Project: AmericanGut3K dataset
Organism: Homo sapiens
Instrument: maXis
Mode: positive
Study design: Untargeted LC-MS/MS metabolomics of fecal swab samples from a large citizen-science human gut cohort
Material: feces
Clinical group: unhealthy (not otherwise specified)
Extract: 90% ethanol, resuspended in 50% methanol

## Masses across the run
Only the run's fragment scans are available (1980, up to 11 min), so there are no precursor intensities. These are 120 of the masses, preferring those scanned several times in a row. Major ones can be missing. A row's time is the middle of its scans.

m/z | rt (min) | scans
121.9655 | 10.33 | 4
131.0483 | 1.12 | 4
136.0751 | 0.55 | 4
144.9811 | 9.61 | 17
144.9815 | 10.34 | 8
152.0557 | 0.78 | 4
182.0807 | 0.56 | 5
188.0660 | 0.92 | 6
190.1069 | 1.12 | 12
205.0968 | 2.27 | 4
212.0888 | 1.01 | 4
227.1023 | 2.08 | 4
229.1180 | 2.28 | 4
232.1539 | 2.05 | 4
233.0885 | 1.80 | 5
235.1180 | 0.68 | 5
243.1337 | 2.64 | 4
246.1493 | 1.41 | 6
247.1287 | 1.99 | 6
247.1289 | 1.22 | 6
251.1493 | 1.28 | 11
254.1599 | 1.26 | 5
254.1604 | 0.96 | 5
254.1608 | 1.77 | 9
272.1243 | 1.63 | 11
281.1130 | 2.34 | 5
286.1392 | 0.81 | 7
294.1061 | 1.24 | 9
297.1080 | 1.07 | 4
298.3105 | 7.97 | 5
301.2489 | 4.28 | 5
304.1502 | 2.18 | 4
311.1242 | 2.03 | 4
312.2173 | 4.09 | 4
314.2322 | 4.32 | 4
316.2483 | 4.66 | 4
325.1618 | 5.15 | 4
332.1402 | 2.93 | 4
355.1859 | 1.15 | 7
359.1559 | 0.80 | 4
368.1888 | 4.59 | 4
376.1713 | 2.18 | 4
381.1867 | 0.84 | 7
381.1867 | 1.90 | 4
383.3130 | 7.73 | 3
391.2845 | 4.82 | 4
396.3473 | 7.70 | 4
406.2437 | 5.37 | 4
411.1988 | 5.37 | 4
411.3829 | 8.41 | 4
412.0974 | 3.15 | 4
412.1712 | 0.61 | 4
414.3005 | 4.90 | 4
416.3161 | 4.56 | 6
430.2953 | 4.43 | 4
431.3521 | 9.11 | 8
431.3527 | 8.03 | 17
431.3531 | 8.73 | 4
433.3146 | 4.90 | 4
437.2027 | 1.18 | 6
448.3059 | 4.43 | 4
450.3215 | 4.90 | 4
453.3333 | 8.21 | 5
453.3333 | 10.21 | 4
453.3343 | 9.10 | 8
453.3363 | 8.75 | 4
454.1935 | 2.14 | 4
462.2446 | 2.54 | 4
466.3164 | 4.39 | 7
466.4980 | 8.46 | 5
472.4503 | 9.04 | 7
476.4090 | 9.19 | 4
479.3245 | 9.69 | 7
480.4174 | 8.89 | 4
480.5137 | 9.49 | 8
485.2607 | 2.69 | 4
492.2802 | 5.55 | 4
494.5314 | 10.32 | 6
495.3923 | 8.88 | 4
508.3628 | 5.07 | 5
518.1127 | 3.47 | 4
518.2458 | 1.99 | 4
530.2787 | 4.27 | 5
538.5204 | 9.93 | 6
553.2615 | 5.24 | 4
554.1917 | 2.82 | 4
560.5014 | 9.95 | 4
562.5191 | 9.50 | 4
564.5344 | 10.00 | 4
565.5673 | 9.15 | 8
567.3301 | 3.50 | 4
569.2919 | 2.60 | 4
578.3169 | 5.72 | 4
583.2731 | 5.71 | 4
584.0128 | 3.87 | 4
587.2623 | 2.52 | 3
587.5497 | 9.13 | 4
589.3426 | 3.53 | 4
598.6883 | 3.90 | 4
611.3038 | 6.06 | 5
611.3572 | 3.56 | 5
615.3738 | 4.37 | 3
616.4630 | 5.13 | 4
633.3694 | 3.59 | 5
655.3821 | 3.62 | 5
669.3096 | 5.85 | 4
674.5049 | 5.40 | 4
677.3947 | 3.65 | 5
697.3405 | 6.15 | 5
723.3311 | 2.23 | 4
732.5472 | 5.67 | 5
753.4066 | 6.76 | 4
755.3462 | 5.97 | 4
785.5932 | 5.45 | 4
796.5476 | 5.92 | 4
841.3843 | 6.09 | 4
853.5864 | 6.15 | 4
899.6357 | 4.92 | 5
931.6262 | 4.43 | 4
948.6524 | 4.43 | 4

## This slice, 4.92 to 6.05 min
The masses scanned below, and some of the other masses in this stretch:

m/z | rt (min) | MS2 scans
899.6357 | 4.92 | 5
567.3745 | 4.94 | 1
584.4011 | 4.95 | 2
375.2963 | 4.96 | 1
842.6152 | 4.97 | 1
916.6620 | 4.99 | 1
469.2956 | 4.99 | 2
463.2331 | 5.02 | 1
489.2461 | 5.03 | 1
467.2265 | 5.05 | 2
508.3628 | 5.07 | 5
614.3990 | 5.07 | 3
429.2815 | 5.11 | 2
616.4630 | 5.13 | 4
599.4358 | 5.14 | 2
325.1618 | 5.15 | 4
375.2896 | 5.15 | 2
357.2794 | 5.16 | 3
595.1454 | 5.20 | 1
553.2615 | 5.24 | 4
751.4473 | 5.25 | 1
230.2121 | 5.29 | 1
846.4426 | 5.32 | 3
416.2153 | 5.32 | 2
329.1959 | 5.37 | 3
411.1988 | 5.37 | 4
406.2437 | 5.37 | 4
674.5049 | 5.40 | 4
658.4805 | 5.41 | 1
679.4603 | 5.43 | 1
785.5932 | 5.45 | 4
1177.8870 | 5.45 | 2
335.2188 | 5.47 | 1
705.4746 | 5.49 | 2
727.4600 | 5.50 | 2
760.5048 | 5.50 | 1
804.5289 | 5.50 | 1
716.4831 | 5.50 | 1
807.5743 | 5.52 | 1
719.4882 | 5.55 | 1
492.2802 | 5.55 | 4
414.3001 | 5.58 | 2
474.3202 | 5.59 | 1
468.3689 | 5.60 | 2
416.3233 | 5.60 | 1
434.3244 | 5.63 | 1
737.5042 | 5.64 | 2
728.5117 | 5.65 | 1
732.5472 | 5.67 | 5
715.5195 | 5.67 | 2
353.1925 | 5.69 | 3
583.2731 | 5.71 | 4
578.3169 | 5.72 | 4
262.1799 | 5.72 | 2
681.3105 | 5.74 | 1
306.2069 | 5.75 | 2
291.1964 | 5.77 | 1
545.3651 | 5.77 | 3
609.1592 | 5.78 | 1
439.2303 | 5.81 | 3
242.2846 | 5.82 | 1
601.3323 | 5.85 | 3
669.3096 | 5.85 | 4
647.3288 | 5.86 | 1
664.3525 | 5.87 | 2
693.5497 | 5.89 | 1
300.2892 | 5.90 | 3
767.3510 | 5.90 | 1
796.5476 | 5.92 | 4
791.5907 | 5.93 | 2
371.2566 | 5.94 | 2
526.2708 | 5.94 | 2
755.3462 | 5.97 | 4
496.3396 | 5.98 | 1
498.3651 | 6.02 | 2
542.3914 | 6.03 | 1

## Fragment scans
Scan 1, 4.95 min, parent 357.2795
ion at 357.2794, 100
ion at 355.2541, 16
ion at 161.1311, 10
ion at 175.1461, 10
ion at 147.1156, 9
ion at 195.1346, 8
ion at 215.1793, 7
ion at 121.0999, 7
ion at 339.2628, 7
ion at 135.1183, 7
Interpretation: Ion formula probably C24H37O2+.

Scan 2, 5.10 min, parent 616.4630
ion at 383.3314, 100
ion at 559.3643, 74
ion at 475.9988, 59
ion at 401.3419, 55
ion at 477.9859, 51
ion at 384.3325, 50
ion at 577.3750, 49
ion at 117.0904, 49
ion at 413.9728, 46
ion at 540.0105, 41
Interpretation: Ion formula probably C30H66NO11+. A better scan would help confirm this. Much of the strong signal is not assigned to this ion.

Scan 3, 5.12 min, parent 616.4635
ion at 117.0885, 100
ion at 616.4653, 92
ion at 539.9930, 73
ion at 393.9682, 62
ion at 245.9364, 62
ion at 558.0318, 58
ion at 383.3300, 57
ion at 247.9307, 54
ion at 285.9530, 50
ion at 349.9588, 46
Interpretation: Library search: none. Formula: undetermined.

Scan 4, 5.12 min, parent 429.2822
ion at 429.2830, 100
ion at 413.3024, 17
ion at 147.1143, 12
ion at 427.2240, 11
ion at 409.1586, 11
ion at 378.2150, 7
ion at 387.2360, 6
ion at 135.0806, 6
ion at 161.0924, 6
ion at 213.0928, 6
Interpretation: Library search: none. Formula: undetermined. By mass alone: 135.0806 C9H11O+.

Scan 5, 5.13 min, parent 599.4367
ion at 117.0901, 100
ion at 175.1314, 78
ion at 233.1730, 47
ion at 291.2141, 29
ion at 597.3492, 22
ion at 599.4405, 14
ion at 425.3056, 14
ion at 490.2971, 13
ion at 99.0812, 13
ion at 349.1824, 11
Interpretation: [M+H]+ of C30H62O11; probably PPG (10), CC(O)COC(C)COC(C)COC(C)COC(C)COC(C)COC(C)COC(C)COC(C)COC(C)CO or a near isomer. (p = 0.74). Likely class: Organooxygen compounds.
Possible structures for C30H62O11 [M+H]+ (probability): PPG (10), CC(O)COC(C)COC(C)COC(C)COC(C)COC(C)COC(C)COC(C)COC(C)COC(C)CO 45%; CC(O)COC(C)COC(C)COC(C)COC(C)COCC(C)OCC(C)OCC(C)OCC(C)OCC(C)O 19%; none of these 36%
Annotated peaks: 117.0901: C6H13O2+; 175.1314: C9H19O3+; 233.1730: C12H25O4+; 291.2141: C15H31O5+; 599.4405: C30H63O11+ precursor

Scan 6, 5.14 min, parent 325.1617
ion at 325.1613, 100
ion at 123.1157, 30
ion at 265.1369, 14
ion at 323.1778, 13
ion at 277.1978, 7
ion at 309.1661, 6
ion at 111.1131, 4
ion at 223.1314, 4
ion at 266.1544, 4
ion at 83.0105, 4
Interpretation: Ion formula probably C15H26NaO6+.

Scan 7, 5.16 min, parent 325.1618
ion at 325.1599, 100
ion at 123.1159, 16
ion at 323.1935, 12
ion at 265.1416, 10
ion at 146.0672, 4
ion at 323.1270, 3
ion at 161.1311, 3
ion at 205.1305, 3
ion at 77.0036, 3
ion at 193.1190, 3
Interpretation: Ion formula probably C15H26NaO6+.

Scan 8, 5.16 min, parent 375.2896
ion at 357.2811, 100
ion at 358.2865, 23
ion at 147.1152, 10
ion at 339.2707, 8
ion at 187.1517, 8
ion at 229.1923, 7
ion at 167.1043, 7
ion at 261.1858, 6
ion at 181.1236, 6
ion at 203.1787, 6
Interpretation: Composition C24H39O3+; not identified further.

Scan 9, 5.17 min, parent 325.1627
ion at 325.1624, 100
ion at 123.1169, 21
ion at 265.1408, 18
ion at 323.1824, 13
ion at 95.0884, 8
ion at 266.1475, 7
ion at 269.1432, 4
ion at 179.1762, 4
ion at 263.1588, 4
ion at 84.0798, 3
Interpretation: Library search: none. Formula: undetermined. Neutral losses: C2H4O2 to 265.1408. By mass alone: 123.1169 C9H15+, 84.0798 C5H10N+. Possible markers: 84.0798 (lysine or pipecolate immonium).

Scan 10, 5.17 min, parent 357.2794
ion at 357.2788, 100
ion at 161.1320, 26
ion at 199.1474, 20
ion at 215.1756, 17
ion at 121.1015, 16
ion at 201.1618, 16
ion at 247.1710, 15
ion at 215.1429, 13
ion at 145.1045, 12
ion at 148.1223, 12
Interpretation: Composition C24H37O2+; not identified further.

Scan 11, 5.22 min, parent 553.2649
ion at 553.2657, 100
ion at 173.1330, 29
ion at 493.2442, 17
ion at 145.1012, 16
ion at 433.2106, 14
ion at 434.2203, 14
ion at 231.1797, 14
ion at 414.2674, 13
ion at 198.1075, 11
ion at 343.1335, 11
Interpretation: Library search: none. Formula: undetermined. Neutral losses: C2H4O2 to 493.2442. By mass alone: 145.1012 C11H13+.

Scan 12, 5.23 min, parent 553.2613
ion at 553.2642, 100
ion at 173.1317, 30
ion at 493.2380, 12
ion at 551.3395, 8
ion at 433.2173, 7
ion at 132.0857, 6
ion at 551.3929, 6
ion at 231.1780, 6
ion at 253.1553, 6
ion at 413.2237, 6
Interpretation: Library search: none. Formula: undetermined. Neutral losses: C2H4O2 to 493.2380. By mass alone: 173.1317 C13H17+.

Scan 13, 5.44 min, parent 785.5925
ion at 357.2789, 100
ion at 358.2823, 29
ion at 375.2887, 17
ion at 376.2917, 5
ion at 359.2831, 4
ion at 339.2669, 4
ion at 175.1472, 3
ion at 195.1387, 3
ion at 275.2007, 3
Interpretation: Composition C48H81O8+; not identified further. (p = 1.00). Likely class: Steroids and steroid derivatives.
Annotated peaks: 357.2789: C24H37O2+; 375.2887: C24H39O3+

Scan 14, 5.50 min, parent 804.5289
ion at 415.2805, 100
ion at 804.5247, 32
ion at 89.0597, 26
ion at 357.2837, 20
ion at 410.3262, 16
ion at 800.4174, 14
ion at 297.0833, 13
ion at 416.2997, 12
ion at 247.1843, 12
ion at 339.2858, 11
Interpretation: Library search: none. Formula: undetermined. By mass alone: 89.0597 C4H9O2+. Possible markers: 89.0597 (polyethylene glycol unit).

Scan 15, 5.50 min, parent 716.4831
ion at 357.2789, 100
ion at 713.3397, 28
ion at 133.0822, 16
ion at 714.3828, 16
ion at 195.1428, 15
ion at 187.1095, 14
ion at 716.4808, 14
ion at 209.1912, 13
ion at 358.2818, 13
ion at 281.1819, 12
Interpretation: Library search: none. Formula: undetermined.

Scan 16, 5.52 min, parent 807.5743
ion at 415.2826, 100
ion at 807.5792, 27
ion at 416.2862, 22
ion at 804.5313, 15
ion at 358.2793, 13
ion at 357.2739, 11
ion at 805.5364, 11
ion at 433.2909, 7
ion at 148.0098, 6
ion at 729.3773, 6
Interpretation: Composition C48H80NaO8+; not identified further. (p = 0.99).
Annotated peaks: 357.2739: C22H38NaO2+; 415.2826: C26H39O4+; 807.5792: C48H80NaO8+ precursor

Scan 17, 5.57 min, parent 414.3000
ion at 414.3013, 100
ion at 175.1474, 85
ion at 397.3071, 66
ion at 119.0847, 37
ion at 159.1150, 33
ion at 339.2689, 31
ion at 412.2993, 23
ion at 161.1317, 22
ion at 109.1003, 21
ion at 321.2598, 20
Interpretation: Composition C26H40NO3+; not identified further. (p = 0.99). Likely class: Steroids and steroid derivatives.
Possible structures for C26H41NO4 [M+H-H2O]+ (probability): CC(CCC(=O)NCC(=O)O)C1CCC2C3CC=C4CC(O)CCC4(C)C3CCC12C 12%; none of these 88%
Annotated peaks: 109.1003: C8H13+; 119.0847: C9H11+; 161.1317: C12H17+; 175.1474: C13H19+

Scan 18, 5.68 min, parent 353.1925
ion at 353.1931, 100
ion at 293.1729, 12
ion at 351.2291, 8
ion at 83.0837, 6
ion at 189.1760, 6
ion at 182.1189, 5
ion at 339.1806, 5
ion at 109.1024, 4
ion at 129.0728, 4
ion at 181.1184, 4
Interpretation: Composition C17H30NaO6+; not identified further. A better scan would help confirm this.

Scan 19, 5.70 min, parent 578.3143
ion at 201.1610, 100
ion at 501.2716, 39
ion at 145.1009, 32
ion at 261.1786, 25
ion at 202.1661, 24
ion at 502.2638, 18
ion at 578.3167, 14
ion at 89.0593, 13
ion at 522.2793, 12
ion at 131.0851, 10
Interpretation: Ion formula probably C27H48NO12+. A better scan would help confirm this. Much of the strong signal is not assigned to this ion.

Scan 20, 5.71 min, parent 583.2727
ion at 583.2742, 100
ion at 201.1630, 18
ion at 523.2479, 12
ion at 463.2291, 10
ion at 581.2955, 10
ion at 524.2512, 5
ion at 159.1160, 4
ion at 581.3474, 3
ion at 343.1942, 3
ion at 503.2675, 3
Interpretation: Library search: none. Formula: undetermined. Neutral losses: C2H4O2 to 523.2479. By mass alone: 159.1160 C12H15+.

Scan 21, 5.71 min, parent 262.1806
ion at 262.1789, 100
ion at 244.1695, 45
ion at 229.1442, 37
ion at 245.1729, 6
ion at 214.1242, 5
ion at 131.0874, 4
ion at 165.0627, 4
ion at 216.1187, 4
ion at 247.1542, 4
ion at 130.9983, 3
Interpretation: Ion C16H24NO2+, likely [M+H]+ of C16H23NO2; structure open. A better scan would help confirm this. (p = 0.79).
Possible structures for C16H23NO2 [M+H]+ (probability): Acrifoline, CC1CC23C4=CCCN2CCCC3C(O)CC4C1=O 9%; COc1ccc(C2(O)CCCN3CCCCC32)cc1 3%; none of these 88%
Annotated peaks: 229.1442: C15H19NO+•; 244.1695: C16H22NO+ loss of H2O; 262.1789: C16H24NO2+ precursor

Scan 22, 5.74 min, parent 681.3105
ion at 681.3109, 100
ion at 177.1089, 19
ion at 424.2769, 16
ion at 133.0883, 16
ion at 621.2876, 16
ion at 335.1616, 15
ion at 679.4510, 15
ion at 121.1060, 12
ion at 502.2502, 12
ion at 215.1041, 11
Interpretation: Composition C32H50NaO14+; not identified further. A better scan would help confirm this.

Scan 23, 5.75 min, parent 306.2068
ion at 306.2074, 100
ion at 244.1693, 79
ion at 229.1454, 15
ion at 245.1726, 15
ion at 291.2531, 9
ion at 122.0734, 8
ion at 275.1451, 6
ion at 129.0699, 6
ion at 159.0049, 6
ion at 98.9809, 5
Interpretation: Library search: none. Tentative formulas, best first: C18H28NO3+, score 0.46. By mass alone: 129.0699 C10H9+.

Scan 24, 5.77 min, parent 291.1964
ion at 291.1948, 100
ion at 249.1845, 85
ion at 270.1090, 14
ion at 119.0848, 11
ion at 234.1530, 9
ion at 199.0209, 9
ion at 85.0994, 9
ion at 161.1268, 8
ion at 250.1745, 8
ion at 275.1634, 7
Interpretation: Composition C18H27O3+; not identified further. A better scan would help confirm this. (p = 0.97).
Possible structures for C18H26O3 [M+H]+ (probability): Octinoxate, CCCCC(CC)COC(=O)C=Cc1ccc(OC)cc1 21%; none of these 79%
Annotated peaks: 119.0848: C9H11+; 249.1845: C16H25O2+ loss of C2H2O; 275.1634: C17H23O3+ loss of CH4; 291.1948: C18H27O3+ precursor

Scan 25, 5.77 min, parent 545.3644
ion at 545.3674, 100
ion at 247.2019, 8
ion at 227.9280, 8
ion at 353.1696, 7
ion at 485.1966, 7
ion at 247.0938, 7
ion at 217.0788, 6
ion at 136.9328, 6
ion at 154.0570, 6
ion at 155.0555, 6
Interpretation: Ion formula probably C27H54NaO9+. This ion alone may not settle the call.

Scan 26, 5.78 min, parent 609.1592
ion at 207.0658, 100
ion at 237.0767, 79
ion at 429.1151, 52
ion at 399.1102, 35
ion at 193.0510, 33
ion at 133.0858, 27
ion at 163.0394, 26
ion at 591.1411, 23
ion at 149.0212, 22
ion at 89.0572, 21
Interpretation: Ion formula probably C31H29O13+. A better scan would help confirm this.

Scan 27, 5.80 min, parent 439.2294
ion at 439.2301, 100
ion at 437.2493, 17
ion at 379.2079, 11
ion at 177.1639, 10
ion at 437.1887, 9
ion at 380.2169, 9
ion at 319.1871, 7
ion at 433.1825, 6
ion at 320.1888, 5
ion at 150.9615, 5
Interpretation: Ion formula probably C21H36NaO8+.

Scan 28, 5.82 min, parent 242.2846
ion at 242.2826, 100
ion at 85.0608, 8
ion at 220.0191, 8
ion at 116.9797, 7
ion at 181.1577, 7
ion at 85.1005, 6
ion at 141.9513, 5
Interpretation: Ion formula probably C16H36N+.

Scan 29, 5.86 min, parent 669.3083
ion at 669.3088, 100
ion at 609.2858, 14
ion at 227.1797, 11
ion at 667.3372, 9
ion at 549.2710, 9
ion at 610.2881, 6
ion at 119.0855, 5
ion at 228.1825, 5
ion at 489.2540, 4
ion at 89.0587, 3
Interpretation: Ion formula probably C31H50NaO14+. A better scan would help confirm this. (p = 0.81).
Annotated peaks: 89.0587: C4H9O2+; 119.0855: C9H11+; 227.1797: C17H23+; 489.2540: C20H41O13+; 609.2858: C29H46NaO12+ loss of C2H4O2; 669.3088: C31H50NaO14+ precursor

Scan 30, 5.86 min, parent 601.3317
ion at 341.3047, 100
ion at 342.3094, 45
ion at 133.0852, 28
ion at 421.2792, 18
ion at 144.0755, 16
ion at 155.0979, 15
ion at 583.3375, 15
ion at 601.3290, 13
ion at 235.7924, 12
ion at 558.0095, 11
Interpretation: Probably LPI 18:0, C27H53O12P, as [M+H]+. (p = 0.74).
Annotated peaks: 133.0852: C6H13O3+; 341.3047: C21H41O3+; 421.2792: C21H41O8+; 601.3290: C27H54O12P+ precursor

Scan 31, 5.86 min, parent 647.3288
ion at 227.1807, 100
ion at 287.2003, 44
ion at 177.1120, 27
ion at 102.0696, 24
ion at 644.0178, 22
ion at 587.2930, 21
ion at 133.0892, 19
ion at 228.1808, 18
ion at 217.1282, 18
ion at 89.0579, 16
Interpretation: Ion formula probably C31H51O14+. This ion alone may not settle the call.

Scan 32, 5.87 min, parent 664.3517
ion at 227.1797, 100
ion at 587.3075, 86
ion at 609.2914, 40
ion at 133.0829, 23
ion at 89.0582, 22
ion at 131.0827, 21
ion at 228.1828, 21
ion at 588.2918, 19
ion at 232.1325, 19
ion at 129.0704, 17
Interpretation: Ion formula probably C31H54NO14+. This ion alone may not settle the call.

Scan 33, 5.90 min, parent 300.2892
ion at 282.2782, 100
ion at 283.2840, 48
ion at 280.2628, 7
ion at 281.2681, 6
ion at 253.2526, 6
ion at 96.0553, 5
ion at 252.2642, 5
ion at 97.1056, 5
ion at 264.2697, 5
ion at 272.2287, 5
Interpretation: Ion C18H38NO2+, likely [M+H]+ of C18H37NO2; structure open. A better scan would help confirm this. (p = 0.76).
Possible structures for C18H37NO2 [M+H]+ (probability): 3-dehydro-sphinganine, CCCCCCCCCCCCCCCC(=O)C(N)CO 13%; none of these 87%
Annotated peaks: 253.2526: C17H33O+ loss of CH5NO; 282.2782: C18H36NO+ loss of H2O

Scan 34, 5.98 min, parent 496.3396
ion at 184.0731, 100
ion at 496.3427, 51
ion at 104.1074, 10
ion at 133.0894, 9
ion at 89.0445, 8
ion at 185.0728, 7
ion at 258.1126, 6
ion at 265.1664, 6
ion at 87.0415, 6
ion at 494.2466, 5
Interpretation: Level 3: LPC 16:0 | C24H50NO7P | [M+H]+. The spectrum gives chain length, not branching or attachment site.
Annotated peaks: 104.1074: C5H14NO+; 184.0731: C5H15NO4P+; 496.3427: C24H51NO7P+ precursor

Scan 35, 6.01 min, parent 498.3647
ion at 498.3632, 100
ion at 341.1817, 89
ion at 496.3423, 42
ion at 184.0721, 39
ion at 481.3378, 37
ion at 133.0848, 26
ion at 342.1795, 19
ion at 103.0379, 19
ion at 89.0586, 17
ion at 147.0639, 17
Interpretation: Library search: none. Formula: undetermined. Neutral losses: NH3 to 481.3378. By mass alone: 103.0379 C4H7O3+, 89.0586 C4H9O2+. Possible markers: 89.0586 (polyethylene glycol unit).

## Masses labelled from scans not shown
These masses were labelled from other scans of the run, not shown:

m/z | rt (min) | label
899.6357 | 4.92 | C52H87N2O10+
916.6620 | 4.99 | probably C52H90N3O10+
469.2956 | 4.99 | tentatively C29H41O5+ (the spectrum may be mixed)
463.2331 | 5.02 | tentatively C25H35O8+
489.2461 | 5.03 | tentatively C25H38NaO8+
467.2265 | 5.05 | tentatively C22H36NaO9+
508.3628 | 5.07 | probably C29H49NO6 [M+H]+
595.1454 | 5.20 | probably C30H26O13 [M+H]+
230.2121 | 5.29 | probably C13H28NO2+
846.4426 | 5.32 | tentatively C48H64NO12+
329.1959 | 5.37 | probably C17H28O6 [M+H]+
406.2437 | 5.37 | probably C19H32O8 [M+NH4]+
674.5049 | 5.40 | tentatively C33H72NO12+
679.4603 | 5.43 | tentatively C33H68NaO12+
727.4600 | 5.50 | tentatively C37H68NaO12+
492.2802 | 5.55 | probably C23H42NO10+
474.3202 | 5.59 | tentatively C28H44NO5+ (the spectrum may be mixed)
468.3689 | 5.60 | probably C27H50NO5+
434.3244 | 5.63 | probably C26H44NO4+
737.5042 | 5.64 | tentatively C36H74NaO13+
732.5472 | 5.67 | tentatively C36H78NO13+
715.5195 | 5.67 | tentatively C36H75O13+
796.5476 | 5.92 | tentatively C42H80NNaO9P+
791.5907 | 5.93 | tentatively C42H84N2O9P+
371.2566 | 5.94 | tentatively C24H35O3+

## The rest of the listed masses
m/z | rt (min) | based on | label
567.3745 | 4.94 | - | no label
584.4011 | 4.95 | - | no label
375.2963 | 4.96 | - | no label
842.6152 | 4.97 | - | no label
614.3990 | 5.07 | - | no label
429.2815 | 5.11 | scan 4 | no label
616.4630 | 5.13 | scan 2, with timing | probably [M+NH4]+ of the molecule that gives 599.4358 (likely PPG (10) or an isomer), usually a lab contaminant
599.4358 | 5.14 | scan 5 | likely PPG (10) or an isomer, C30H62O11 [M+H]+, usually a lab contaminant
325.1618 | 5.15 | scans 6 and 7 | tentatively C15H26NaO6+
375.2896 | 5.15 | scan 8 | probably C24H39O3+
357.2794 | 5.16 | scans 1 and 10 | tentatively C24H37O2+
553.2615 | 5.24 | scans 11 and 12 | no label
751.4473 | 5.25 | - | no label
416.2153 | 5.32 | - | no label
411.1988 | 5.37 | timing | probably [M+Na]+ of the molecule that gives 406.2437 (C19H32O8)
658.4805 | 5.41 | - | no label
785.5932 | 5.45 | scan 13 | C48H81O8+
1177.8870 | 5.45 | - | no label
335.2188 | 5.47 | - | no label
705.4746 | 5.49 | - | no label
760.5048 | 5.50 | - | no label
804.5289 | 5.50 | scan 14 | no label
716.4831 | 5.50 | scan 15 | no label
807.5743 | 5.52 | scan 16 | C48H80NaO8+
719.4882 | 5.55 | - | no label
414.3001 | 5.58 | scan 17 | C26H40NO3+
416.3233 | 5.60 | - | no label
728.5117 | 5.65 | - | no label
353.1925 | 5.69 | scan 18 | probably C17H30NaO6+
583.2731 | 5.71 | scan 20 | no label
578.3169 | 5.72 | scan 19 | tentatively C27H48NO12+ (the spectrum may be mixed)
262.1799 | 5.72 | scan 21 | probably C16H23NO2 [M+H]+
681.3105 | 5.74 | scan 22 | probably C32H50NaO14+
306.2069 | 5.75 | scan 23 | no label
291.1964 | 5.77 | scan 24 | probably C18H27O3+
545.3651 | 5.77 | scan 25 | tentatively C27H54NaO9+
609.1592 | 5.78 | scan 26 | tentatively C31H29O13+
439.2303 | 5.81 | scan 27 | tentatively C21H36NaO8+
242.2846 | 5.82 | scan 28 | tentatively C16H36N+
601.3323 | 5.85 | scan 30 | likely LPI 18:0, C27H53O12P [M+H]+
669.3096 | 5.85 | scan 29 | tentatively C31H50NaO14+
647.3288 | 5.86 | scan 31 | tentatively C31H51O14+
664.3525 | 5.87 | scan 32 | tentatively C31H54NO14+
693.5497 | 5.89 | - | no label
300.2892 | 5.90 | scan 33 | probably C18H37NO2 [M+H]+
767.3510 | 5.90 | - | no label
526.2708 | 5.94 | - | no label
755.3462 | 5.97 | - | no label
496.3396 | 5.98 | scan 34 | LPC 16:0, C24H50NO7P [M+H]+
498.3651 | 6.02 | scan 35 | no label
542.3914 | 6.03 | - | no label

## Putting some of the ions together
- At 5.14 min, 2 masses probably come from one molecule, likely PPG (10) or an isomer (C30H62O11), usually a lab contaminant: 599.4358 [M+H]+ and 616.4630 [M+NH4]+.
- At 5.37 min, 2 masses probably come from one molecule, C19H32O8: 406.2437 [M+NH4]+ and 411.1988 [M+Na]+.